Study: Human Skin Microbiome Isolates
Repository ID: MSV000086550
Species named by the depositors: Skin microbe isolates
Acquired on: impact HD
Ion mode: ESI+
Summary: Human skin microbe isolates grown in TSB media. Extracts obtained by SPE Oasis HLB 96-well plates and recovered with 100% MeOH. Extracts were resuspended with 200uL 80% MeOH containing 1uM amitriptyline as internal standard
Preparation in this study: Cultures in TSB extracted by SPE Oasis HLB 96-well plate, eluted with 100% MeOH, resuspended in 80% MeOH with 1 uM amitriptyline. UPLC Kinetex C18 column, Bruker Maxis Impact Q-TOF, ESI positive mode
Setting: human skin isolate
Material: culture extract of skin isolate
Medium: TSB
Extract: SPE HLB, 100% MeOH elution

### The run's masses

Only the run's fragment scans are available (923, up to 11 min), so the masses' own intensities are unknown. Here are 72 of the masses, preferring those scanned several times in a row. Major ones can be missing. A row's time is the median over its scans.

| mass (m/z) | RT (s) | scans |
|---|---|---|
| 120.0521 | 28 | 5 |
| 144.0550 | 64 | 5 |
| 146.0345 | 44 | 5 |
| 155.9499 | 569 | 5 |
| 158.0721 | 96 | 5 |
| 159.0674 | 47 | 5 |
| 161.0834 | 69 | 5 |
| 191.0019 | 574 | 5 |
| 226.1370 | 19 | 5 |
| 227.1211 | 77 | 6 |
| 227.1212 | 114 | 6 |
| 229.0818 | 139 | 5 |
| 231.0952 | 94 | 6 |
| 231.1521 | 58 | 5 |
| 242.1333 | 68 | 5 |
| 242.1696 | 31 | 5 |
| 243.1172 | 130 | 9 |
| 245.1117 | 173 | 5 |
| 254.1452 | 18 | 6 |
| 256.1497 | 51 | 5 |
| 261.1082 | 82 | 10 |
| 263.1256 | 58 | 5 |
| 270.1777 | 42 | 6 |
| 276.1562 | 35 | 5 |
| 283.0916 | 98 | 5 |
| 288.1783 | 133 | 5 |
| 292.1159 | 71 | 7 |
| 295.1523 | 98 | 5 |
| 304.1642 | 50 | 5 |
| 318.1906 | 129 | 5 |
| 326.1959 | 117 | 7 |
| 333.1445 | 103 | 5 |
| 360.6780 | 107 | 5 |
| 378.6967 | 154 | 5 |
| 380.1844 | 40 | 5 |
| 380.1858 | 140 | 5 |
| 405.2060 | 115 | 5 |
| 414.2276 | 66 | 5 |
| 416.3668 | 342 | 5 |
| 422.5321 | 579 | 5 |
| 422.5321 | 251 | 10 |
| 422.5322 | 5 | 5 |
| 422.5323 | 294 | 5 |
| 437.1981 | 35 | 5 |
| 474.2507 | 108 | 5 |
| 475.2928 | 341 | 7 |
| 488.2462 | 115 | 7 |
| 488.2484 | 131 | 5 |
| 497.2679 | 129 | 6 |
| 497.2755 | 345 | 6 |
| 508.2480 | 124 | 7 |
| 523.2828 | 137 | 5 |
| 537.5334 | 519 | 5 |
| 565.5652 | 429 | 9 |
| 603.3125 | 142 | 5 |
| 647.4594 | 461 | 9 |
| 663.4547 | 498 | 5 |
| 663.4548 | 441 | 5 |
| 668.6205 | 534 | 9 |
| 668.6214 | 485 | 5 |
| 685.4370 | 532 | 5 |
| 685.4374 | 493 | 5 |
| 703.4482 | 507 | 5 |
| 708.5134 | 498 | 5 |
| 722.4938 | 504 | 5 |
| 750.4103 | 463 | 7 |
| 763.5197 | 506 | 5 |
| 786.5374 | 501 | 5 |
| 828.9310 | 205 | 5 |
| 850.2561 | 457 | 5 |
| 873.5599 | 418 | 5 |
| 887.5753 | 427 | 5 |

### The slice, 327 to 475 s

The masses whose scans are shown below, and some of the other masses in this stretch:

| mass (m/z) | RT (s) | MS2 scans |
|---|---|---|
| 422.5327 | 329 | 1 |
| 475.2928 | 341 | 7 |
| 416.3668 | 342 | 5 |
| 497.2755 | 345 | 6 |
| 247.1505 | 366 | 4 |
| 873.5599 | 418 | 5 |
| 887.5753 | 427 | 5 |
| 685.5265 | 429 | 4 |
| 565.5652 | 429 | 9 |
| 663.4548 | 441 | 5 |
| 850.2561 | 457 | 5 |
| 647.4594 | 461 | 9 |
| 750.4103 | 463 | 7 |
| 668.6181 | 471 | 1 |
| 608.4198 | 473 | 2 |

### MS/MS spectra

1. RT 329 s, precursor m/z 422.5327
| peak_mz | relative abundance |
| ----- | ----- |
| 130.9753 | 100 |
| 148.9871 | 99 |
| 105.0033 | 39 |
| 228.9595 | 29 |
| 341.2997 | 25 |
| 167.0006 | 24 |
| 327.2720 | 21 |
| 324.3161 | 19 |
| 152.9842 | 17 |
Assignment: Likely inorganic or metal-containing ion. A better scan would help confirm this.

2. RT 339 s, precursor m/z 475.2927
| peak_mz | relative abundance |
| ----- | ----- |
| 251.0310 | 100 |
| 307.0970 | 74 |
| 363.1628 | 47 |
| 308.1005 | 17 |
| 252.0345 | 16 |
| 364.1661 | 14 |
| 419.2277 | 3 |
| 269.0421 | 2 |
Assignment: Ion formula probably C26H35N8O+. This ion alone may not settle the call. Much of the strong signal is not assigned to this ion.

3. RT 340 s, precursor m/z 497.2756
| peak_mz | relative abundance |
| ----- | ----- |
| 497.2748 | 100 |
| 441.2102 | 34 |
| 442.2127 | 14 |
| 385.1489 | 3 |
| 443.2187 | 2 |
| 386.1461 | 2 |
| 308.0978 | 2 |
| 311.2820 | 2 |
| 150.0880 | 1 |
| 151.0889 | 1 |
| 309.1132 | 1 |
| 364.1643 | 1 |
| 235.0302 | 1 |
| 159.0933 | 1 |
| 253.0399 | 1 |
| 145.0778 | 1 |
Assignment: Ion formula probably C26H34N8NaO+. A better scan would help confirm this.

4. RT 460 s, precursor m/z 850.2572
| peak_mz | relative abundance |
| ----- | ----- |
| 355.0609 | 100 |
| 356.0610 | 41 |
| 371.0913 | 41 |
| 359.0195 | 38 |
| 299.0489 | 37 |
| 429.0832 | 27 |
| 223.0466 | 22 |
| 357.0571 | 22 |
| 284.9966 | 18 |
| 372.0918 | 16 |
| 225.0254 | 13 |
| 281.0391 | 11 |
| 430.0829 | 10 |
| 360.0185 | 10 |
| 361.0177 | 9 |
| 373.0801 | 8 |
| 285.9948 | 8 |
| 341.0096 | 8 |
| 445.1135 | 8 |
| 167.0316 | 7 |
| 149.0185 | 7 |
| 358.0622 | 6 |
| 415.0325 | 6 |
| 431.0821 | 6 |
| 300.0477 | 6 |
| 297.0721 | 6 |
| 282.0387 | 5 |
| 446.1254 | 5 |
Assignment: Ion formula probably C42H44NO18+. This ion alone may not settle the call.
Peak formulas, by exact mass: 445.1135 C22H21O10+ | 431.0821 C17H19O13+ | 430.0829 C13H20NO15+ | 429.0832 C24H15NO7+• | 371.0913 C23H15O5+ | 360.0185 C12H10NO12+ | 356.0610 C14H14NO10+ | 284.9966 C6H7NO12+• | 223.0466 C10H9NO5+•

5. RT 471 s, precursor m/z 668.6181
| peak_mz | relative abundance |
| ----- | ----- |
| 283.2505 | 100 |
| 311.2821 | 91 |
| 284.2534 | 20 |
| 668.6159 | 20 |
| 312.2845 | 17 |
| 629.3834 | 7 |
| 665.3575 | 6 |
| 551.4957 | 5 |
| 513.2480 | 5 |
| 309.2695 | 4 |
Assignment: Ranked ion formulas (unconfirmed): C41H82NO5+, score 0.19.

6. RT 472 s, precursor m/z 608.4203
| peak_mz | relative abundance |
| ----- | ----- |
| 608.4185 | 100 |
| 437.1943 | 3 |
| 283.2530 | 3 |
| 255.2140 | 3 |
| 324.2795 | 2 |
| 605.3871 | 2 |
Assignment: Ion formula probably C31H64NO6P2+. A better scan would help confirm this.

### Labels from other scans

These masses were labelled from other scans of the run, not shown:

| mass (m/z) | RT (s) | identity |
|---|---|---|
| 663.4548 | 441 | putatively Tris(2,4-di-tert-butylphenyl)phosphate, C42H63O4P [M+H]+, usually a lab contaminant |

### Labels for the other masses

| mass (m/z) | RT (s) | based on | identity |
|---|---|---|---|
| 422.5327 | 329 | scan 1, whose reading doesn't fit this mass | unassigned |
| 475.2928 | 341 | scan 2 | tentatively C26H35N8O+ (the spectrum may be mixed) |
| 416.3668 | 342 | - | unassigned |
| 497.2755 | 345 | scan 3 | tentatively C26H34N8NaO+ |
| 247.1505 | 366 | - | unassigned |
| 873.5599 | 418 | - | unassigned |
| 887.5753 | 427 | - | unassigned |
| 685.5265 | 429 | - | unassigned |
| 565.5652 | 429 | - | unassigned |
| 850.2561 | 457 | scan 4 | tentatively C42H44NO18+ |
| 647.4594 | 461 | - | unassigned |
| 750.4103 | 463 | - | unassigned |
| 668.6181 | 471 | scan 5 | unassigned |
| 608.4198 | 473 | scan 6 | tentatively C31H64NO6P2+ |